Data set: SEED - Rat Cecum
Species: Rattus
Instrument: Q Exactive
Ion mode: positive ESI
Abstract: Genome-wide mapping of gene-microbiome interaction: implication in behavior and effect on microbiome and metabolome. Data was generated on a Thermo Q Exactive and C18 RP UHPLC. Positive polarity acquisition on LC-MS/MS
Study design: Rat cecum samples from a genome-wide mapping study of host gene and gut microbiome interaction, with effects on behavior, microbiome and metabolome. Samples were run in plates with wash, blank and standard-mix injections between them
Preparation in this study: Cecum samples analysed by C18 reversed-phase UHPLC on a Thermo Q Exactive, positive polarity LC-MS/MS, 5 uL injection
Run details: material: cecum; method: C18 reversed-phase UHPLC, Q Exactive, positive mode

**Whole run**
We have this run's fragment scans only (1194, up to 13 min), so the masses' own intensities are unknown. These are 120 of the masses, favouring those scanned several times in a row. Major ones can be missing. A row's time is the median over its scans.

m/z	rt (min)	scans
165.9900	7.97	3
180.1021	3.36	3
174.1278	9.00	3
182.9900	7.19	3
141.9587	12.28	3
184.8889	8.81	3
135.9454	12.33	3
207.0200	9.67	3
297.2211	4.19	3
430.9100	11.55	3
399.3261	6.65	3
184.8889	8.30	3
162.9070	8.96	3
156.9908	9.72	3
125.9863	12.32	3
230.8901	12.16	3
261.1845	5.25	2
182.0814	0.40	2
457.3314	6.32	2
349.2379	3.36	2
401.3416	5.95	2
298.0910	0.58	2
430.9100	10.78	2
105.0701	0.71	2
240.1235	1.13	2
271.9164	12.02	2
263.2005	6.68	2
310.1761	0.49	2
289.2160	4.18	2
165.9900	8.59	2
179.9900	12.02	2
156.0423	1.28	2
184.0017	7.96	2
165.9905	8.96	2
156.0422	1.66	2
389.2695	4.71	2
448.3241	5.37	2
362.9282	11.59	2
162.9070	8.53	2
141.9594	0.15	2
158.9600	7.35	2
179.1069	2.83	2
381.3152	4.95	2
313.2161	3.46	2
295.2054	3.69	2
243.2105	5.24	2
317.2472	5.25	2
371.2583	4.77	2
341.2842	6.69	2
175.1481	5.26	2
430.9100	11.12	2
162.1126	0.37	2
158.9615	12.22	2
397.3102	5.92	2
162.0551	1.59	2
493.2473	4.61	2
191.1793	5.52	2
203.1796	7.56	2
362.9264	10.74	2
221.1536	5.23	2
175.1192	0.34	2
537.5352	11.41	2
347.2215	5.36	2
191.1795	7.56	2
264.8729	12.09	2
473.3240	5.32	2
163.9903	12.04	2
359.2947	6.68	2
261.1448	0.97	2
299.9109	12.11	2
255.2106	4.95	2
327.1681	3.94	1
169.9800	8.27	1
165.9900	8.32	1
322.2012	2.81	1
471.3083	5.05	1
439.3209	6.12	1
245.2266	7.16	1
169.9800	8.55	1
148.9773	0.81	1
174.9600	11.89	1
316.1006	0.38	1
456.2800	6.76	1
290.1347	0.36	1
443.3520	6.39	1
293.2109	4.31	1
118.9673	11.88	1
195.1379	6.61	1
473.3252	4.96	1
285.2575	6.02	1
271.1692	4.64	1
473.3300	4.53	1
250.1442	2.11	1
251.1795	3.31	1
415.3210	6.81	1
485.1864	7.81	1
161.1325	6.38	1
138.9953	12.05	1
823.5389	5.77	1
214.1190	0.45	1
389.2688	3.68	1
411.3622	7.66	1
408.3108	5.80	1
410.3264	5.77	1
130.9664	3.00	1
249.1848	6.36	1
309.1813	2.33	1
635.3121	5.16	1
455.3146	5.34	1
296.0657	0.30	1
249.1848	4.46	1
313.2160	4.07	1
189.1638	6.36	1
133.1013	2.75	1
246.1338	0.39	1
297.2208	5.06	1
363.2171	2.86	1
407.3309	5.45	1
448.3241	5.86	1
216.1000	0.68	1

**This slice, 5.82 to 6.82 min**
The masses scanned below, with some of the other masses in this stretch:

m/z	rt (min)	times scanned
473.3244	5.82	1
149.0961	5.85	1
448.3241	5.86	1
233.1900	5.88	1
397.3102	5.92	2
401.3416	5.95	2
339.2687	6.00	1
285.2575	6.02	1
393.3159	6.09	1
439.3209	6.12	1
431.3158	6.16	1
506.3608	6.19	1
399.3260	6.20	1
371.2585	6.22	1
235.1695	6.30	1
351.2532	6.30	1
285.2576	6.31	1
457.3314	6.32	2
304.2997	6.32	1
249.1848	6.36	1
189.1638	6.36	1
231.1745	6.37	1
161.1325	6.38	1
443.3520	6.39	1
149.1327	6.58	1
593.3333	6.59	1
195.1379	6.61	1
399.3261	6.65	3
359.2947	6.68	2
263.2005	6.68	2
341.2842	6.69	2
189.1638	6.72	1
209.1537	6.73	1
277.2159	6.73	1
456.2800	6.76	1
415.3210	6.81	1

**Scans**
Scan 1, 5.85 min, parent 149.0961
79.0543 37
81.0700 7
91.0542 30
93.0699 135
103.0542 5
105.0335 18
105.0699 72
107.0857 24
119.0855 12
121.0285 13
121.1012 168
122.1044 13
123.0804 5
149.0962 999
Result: Composition C10H13O+; not identified further. Confidence 1.00.
Fragment ions:
79.0543 C6H7+
81.0700 C6H9+
91.0542 C7H7+
93.0699 C7H9+
105.0335 C7H5O+
105.0699 C8H9+
107.0857 C8H11+
119.0855 C9H11+
121.1012 C9H13+
149.0962 C10H13O+ (precursor)

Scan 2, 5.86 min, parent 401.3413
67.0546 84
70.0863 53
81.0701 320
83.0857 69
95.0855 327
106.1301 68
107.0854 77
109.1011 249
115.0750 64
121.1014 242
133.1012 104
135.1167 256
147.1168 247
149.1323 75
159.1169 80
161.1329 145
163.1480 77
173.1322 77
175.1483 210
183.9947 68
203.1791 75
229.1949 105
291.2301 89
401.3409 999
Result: Composition C27H45O2+; not identified further. Confidence 0.98.
Candidates, with the chance of each:
CCCOC(=O)CCC(C)C1CCC2C3CCC4CC(O)CCC4(C)C3CCC12C as [M+H-H2O]+, p=4%
COC(=O)CCC(C)C1CCC2C3C(C)CC4CC(C)CCC4(C)C3CC(O)C12C as [M+H-H2O]+, p=4%
Calcidiol, C=C1CCC(O)CC1=CC=C1CCCC2(C)C1CCC2C(C)CCCC(C)(C)O as [M+H]+, p=3%
other, p=89%
Fragment ions:
67.0546 C5H7+
81.0701 C6H9+
83.0857 C6H11+
95.0855 C7H11+
107.0854 C8H11+
109.1011 C8H13+
115.0750 C6H11O2+
121.1014 C9H13+
133.1012 C10H13+
135.1167 C10H15+
147.1168 C11H15+
149.1323 C11H17+
159.1169 C12H15+
161.1329 C12H17+
163.1480 C12H19+
173.1322 C13H17+
175.1483 C13H19+
203.1791 C15H23+
229.1949 C17H25+
401.3409 C27H45O2+ (precursor)

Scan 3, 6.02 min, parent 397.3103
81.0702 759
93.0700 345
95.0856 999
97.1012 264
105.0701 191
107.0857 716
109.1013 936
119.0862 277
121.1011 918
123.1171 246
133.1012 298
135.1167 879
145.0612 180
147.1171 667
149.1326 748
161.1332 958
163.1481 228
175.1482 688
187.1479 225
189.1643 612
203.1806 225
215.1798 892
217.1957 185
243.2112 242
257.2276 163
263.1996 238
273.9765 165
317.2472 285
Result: Composition C27H41O2+; not identified further. Confidence 0.99.
Fragment ions:
81.0702 C6H9+
93.0700 C7H9+
95.0856 C7H11+
97.1012 C7H13+
105.0701 C8H9+
107.0857 C8H11+
109.1013 C8H13+
119.0862 C9H11+
121.1011 C9H13+
123.1171 C9H15+
133.1012 C10H13+
135.1167 C10H15+
147.1171 C11H15+
149.1326 C11H17+
161.1332 C12H17+
163.1481 C12H19+
175.1482 C13H19+
187.1479 C14H19+
189.1643 C14H21+
215.1798 C16H23+
217.1957 C16H25+
243.2112 C18H27+
317.2472 C21H33O2+

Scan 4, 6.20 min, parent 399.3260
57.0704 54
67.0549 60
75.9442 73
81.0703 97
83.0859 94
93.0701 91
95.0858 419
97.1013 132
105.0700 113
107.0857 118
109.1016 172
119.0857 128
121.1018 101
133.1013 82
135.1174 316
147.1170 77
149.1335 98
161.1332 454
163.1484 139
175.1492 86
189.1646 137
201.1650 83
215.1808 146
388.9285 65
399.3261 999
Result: Composition C27H43O2+; not identified further. Confidence 1.00. Class: Steroids and steroid derivatives.
Candidates, with the chance of each:
3-hydroxy-5-cholestenoic acid, CC(CCCC(C)C1CCC2C3CC=C4CC(O)CCC4(C)C3CCC12C)C(=O)O as [M+H-H2O]+, p=7%
3beta,7beta-Dihydroxy-5beta-cholestan-26-oic acid, CC(CCCC(C)C1CCC2C3C(O)CC4CC(O)CCC4(C)C3CCC12C)C(=O)O as [M+H-2H2O]+, p=6%
other, p=87%
Fragment ions:
57.0704 C4H9+
67.0549 C5H7+
81.0703 C6H9+
83.0859 C6H11+
93.0701 C7H9+
95.0858 C7H11+
97.1013 C7H13+
105.0700 C8H9+
107.0857 C8H11+
109.1016 C8H13+
119.0857 C9H11+
121.1018 C9H13+
133.1013 C10H13+
135.1174 C10H15+
147.1170 C11H15+
149.1335 C11H17+
161.1332 C12H17+
163.1484 C12H19+
175.1492 C13H19+
189.1646 C14H21+
399.3261 C27H43O2+ (precursor)

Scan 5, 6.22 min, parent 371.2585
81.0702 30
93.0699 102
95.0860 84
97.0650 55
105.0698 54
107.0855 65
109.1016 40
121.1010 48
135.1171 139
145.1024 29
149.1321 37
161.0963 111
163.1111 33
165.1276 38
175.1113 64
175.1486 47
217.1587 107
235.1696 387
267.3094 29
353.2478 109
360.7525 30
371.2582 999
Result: Composition C24H35O3+; not identified further. Confidence 1.00.
Fragment ions:
81.0702 C6H9+
93.0699 C7H9+
95.0860 C7H11+
97.0650 C6H9O+
105.0698 C8H9+
107.0855 C8H11+
109.1016 C8H13+
121.1010 C9H13+
135.1171 C10H15+
149.1321 C11H17+
161.0963 C11H13O+
163.1111 C11H15O+
165.1276 C11H17O+
175.1113 C12H15O+
175.1486 C13H19+
217.1587 C15H21O+
235.1696 C15H23O2+
353.2478 C24H33O2+
371.2582 C24H35O3+ (precursor)

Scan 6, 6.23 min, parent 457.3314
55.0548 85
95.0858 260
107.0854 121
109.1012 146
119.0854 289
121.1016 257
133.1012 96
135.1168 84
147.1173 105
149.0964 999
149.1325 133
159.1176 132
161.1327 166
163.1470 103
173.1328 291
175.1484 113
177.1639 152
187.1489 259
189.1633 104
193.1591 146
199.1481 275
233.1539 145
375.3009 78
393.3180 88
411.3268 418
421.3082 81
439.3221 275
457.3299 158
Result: Likely formula C29H44O4 ([M+H]+, ion C29H45O4+). Confidence 0.84.
Candidates for C29H44O4 [M+H]+, with the chance of each:
30-Norhederagenin, C=C1CCC2(C(=O)O)CCC3(C)C(=CCC4C5(C)CCC(O)C(C)(CO)C5CCC43C)C2C1, p=11%
CC(C)=CCCC1=C2C(CC3(C)C2CC(O)C2C4(C)CCC(O)C(C)C4CCC23C)OC1=O, p=4%
other, p=85%
Fragment ions:
55.0548 C4H7+
95.0858 C7H11+
107.0854 C8H11+
109.1012 C8H13+
119.0854 C9H11+
121.1016 C9H13+
133.1012 C10H13+
135.1168 C10H15+
147.1173 C11H15+
149.0964 C10H13O+
149.1325 C11H17+
159.1176 C12H15+
161.1327 C12H17+
173.1328 C13H17+
175.1484 C13H19+
177.1639 C13H21+
187.1489 C14H19+
189.1633 C14H21+
193.1591 C13H21O+
199.1481 C15H19+
233.1539 C15H21O2+
411.3268 C28H43O2+
439.3221 C29H43O3+
457.3299 C29H45O4+ (precursor)

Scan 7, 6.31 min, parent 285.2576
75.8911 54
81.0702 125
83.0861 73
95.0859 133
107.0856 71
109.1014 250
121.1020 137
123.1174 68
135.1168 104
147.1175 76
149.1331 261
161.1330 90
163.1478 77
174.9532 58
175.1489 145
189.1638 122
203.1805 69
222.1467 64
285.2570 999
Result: Composition C21H33+; not identified further. Confidence 1.00.
Candidates, with the chance of each:
pregnanediol, CC(O)C1CCC2C3CCC4CC(O)CCC4(C)C3CCC12C as [M+H-2H2O]+, p=46%
5alpha-pregnene-3beta-ol, C=CC1CCC2C3CCC4CC(O)CCC4(C)C3CCC12C as [M+H-H2O]+, p=4%
other, p=50%
Fragment ions:
81.0702 C6H9+
83.0861 C6H11+
95.0859 C7H11+
107.0856 C8H11+
109.1014 C8H13+
121.1020 C9H13+
123.1174 C9H15+
135.1168 C10H15+
147.1175 C11H15+
149.1331 C11H17+
161.1330 C12H17+
163.1478 C12H19+
175.1489 C13H19+
189.1638 C14H21+
203.1805 C15H23+
285.2570 C21H33+ (precursor)

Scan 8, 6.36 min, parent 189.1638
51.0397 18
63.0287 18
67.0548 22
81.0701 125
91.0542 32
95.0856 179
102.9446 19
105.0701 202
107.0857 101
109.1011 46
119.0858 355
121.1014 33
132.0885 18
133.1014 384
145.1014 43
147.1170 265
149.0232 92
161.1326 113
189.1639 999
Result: Composition C14H21+; not identified further. Confidence 1.00.
Fragment ions:
67.0548 C5H7+
81.0701 C6H9+
91.0542 C7H7+
95.0856 C7H11+
105.0701 C8H9+
107.0857 C8H11+
109.1011 C8H13+
119.0858 C9H11+
121.1014 C9H13+
133.1014 C10H13+
145.1014 C11H13+
147.1170 C11H15+
161.1326 C12H17+
189.1639 C14H21+ (precursor)

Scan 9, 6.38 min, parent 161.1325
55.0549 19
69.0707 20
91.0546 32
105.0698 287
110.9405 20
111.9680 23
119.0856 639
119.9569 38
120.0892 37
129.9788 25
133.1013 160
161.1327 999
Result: Composition C12H17+; not identified further. Confidence 1.00.
Candidates for C12H18O [M+H-H2O]+, with the chance of each:
CC1(C)C2CC=C(C3(O)CC3)C1C2, p=13%
2-ethenyl-6-ethylidenebicyclo[2.2.2]octan-2-ol, C=CC1(O)CC2CCC1C(=CC)C2, p=8%
other, p=79%
Fragment ions:
91.0546 C7H7+
105.0698 C8H9+
119.0856 C9H11+
133.1013 C10H13+
161.1327 C12H17+ (precursor)

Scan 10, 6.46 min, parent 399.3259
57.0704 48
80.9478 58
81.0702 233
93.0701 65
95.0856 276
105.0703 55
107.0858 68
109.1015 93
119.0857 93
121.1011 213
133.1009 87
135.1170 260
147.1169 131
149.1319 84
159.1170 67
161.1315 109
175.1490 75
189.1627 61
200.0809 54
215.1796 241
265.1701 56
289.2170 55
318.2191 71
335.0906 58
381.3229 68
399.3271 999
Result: Composition C27H43O2+; not identified further. Confidence 1.00.
Candidates, with the chance of each:
3beta,7beta-Dihydroxy-5beta-cholestan-26-oic acid, CC(CCCC(C)C1CCC2C3C(O)CC4CC(O)CCC4(C)C3CCC12C)C(=O)O as [M+H-2H2O]+, p=19%
3-hydroxy-5-cholestenoic acid, CC(CCCC(C)C1CCC2C3CC=C4CC(O)CCC4(C)C3CCC12C)C(=O)O as [M+H-H2O]+, p=19%
other, p=62%
Fragment ions:
57.0704 C4H9+
81.0702 C6H9+
93.0701 C7H9+
95.0856 C7H11+
105.0703 C8H9+
107.0858 C8H11+
109.1015 C8H13+
119.0857 C9H11+
121.1011 C9H13+
133.1009 C10H13+
135.1170 C10H15+
147.1169 C11H15+
149.1319 C11H17+
159.1170 C12H15+
175.1490 C13H19+
215.1796 C16H23+
289.2170 C19H29O2+
399.3271 C27H43O2+ (precursor)

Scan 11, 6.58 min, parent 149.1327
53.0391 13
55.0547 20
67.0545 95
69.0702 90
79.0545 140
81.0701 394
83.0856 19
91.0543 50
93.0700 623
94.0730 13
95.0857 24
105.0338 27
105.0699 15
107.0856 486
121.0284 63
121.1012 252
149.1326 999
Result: Composition C11H17+; not identified further. Confidence 1.00.
Fragment ions:
67.0545 C5H7+
69.0702 C5H9+
79.0545 C6H7+
81.0701 C6H9+
91.0543 C7H7+
93.0700 C7H9+
107.0856 C8H11+
121.1012 C9H13+
149.1326 C11H17+ (precursor)

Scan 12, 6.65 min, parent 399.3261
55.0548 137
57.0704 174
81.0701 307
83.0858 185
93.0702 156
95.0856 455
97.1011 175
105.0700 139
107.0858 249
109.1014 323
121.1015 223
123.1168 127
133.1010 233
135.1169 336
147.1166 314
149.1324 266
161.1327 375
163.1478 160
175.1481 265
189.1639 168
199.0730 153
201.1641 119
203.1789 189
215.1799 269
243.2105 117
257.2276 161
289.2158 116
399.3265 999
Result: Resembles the [M+H-2H2O]+ spectrum of ChenoDeoxyCholic acid (CC(CCC(=O)O)C1CCC2C3C(O)CC4CC(O)CCC4(C)C3CCC12C, m/z 357.2788); the precursor differs by +C3H6. That gives C27H43O2+. The scaffold is a hypothesis.
Fragment ions:
55.0548 C4H7+
81.0701 C6H9+
83.0858 C6H11+
93.0702 C7H9+
95.0856 C7H11+
97.1011 C7H13+
105.0700 C8H9+
107.0858 C8H11+
109.1014 C8H13+
121.1015 C9H13+
123.1168 C9H15+
133.1010 C10H13+
135.1169 C10H15+
147.1166 C11H15+
149.1324 C11H17+
161.1327 C12H17+
163.1478 C12H19+
175.1481 C13H19+
189.1639 C14H21+
201.1641 C15H21+
203.1789 C15H23+
215.1799 C16H23+
243.2105 C18H27+
289.2158 C19H29O2+
399.3265 C27H43O2+ (precursor)

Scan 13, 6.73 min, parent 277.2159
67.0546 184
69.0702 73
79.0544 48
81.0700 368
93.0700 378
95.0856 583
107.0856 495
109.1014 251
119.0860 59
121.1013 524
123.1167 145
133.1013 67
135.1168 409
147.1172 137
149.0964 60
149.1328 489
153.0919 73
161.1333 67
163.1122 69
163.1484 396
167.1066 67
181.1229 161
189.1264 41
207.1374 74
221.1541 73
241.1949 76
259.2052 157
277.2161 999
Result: Composition C18H29O2+; not identified further. Confidence 1.00. Class: Fatty Acyls.
Fragment ions:
67.0546 C5H7+
69.0702 C5H9+
79.0544 C6H7+
81.0700 C6H9+
93.0700 C7H9+
95.0856 C7H11+
107.0856 C8H11+
109.1014 C8H13+
119.0860 C9H11+
121.1013 C9H13+
123.1167 C9H15+
133.1013 C10H13+
135.1168 C10H15+
147.1172 C11H15+
149.0964 C10H13O+
149.1328 C11H17+
153.0919 C9H13O2+
161.1333 C12H17+
163.1122 C11H15O+
163.1484 C12H19+
167.1066 C10H15O2+
181.1229 C11H17O2+
207.1374 C13H19O2+
221.1541 C14H21O2+
241.1949 C18H25+
259.2052 C18H27O+
277.2161 C18H29O2+ (precursor)

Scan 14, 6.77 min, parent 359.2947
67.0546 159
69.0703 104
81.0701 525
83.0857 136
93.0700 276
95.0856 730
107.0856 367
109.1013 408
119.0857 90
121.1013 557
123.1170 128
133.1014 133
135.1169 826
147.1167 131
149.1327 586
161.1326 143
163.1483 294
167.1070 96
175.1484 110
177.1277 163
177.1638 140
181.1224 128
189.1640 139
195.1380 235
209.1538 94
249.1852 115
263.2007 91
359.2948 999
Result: Putatively Lithocholic acid (C24H40O3, [M+H-H2O]+): CC(CCC(=O)O)C1CCC2C3CCC4CC(O)CCC4(C)C3CCC12C.
Fragment ions:
67.0546 C5H7+
69.0703 C5H9+
81.0701 C6H9+
83.0857 C6H11+
93.0700 C7H9+
95.0856 C7H11+
107.0856 C8H11+
109.1013 C8H13+
119.0857 C9H11+
121.1013 C9H13+
123.1170 C9H15+
133.1014 C10H13+
135.1169 C10H15+
147.1167 C11H15+
149.1327 C11H17+
161.1326 C12H17+
163.1483 C12H19+
167.1070 C10H15O2+
175.1484 C13H19+
177.1277 C12H17O+
177.1638 C13H21+
181.1224 C11H17O2+
189.1640 C14H21+
195.1380 C12H19O2+
209.1538 C13H21O2+
249.1852 C16H25O2+
263.2007 C17H27O2+
359.2948 C24H39O2+ (precursor)

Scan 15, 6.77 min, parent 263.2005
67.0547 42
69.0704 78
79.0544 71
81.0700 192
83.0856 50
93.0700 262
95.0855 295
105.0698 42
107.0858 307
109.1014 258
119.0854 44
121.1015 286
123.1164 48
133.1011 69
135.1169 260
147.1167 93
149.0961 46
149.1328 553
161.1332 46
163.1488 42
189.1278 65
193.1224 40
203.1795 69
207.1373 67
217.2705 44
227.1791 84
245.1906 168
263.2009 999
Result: Composition C17H27O2+; not identified further. Confidence 1.00.
Fragment ions:
67.0547 C5H7+
69.0704 C5H9+
79.0544 C6H7+
81.0700 C6H9+
83.0856 C6H11+
93.0700 C7H9+
95.0855 C7H11+
105.0698 C8H9+
107.0858 C8H11+
109.1014 C8H13+
119.0854 C9H11+
121.1015 C9H13+
123.1164 C9H15+
133.1011 C10H13+
135.1169 C10H15+
147.1167 C11H15+
149.0961 C10H13O+
149.1328 C11H17+
161.1332 C12H17+
163.1488 C12H19+
189.1278 C13H17O+
193.1224 C12H17O2+
203.1795 C15H23+
207.1373 C13H19O2+
227.1791 C17H23+
245.1906 C17H25O+
263.2009 C17H27O2+ (precursor)

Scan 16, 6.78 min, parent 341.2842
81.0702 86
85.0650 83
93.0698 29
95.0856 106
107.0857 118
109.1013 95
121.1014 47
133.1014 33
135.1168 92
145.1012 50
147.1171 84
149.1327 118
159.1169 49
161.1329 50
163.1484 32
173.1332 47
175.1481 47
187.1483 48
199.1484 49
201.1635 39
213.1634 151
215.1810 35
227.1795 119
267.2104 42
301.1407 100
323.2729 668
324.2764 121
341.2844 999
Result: Elutes with scan 14, and the two masses fit one molecule, C24H40O3, as [M+H-H2O]+ there and [M+H-2H2O]+ here. So this ion is probably C24H37O+.
Candidates, with the chance of each:
CC(CCC=O)C1CCC2C3CCC4CC(O)CCC4(C)C3=CCC12C as [M+H-H2O]+, p=4%
CC(=O)CCCC1CCC2C3CC=C4CC(O)CCC4(C)C3CCC12C as [M+H-H2O]+, p=3%
Lithocholic acid, CC(CCC(=O)O)C1CCC2C3CCC4CC(O)CCC4(C)C3CCC12C as [M+H-2H2O]+, p=3%
other, p=90%
Fragment ions:
81.0702 C6H9+
85.0650 C5H9O+
93.0698 C7H9+
95.0856 C7H11+
107.0857 C8H11+
109.1013 C8H13+
121.1014 C9H13+
133.1014 C10H13+
135.1168 C10H15+
145.1012 C11H13+
147.1171 C11H15+
149.1327 C11H17+
159.1169 C12H15+
161.1329 C12H17+
163.1484 C12H19+
173.1332 C13H17+
175.1481 C13H19+
187.1483 C14H19+
199.1484 C15H19+
201.1635 C15H21+
213.1634 C16H21+
227.1795 C17H23+
267.2104 C20H27+
323.2729 C24H35+
341.2844 C24H37O+ (precursor)

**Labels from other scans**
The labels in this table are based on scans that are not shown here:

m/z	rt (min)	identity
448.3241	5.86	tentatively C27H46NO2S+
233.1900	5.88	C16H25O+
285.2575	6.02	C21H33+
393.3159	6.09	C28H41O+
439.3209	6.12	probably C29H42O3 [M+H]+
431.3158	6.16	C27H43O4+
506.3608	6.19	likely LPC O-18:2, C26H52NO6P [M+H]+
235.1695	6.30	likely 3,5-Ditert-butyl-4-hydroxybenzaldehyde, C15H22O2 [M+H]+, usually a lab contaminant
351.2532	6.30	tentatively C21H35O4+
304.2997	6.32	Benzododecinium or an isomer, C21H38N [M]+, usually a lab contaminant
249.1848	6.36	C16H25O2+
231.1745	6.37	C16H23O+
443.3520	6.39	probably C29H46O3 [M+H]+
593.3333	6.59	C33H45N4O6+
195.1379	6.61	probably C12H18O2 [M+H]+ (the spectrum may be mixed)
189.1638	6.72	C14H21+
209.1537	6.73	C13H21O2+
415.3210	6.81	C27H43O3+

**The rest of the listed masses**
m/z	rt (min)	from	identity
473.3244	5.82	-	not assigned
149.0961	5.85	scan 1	C10H13O+
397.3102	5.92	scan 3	C27H41O2+
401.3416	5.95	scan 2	C27H45O2+
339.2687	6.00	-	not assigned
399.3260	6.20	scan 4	C27H43O2+
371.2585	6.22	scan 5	C24H35O3+
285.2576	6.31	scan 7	C21H33+
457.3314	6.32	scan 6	probably C29H44O4 [M+H]+
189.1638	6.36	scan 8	C14H21+
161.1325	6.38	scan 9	C12H17+
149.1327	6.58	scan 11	C11H17+
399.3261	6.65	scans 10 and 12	C27H43O2+
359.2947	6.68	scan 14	putatively Lithocholic acid, C24H40O3 [M+H-H2O]+
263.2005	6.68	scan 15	C17H27O2+
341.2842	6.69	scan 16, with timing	probably [M+H-2H2O]+ of the molecule that gives 359.2947 (putatively Lithocholic acid)
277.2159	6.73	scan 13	C18H29O2+
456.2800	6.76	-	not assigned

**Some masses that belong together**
- At 6.68 min, 2 masses probably come from one molecule, putatively Lithocholic acid (C24H40O3): 359.2947 [M+H-H2O]+ and 341.2842 [M+H-2H2O]+.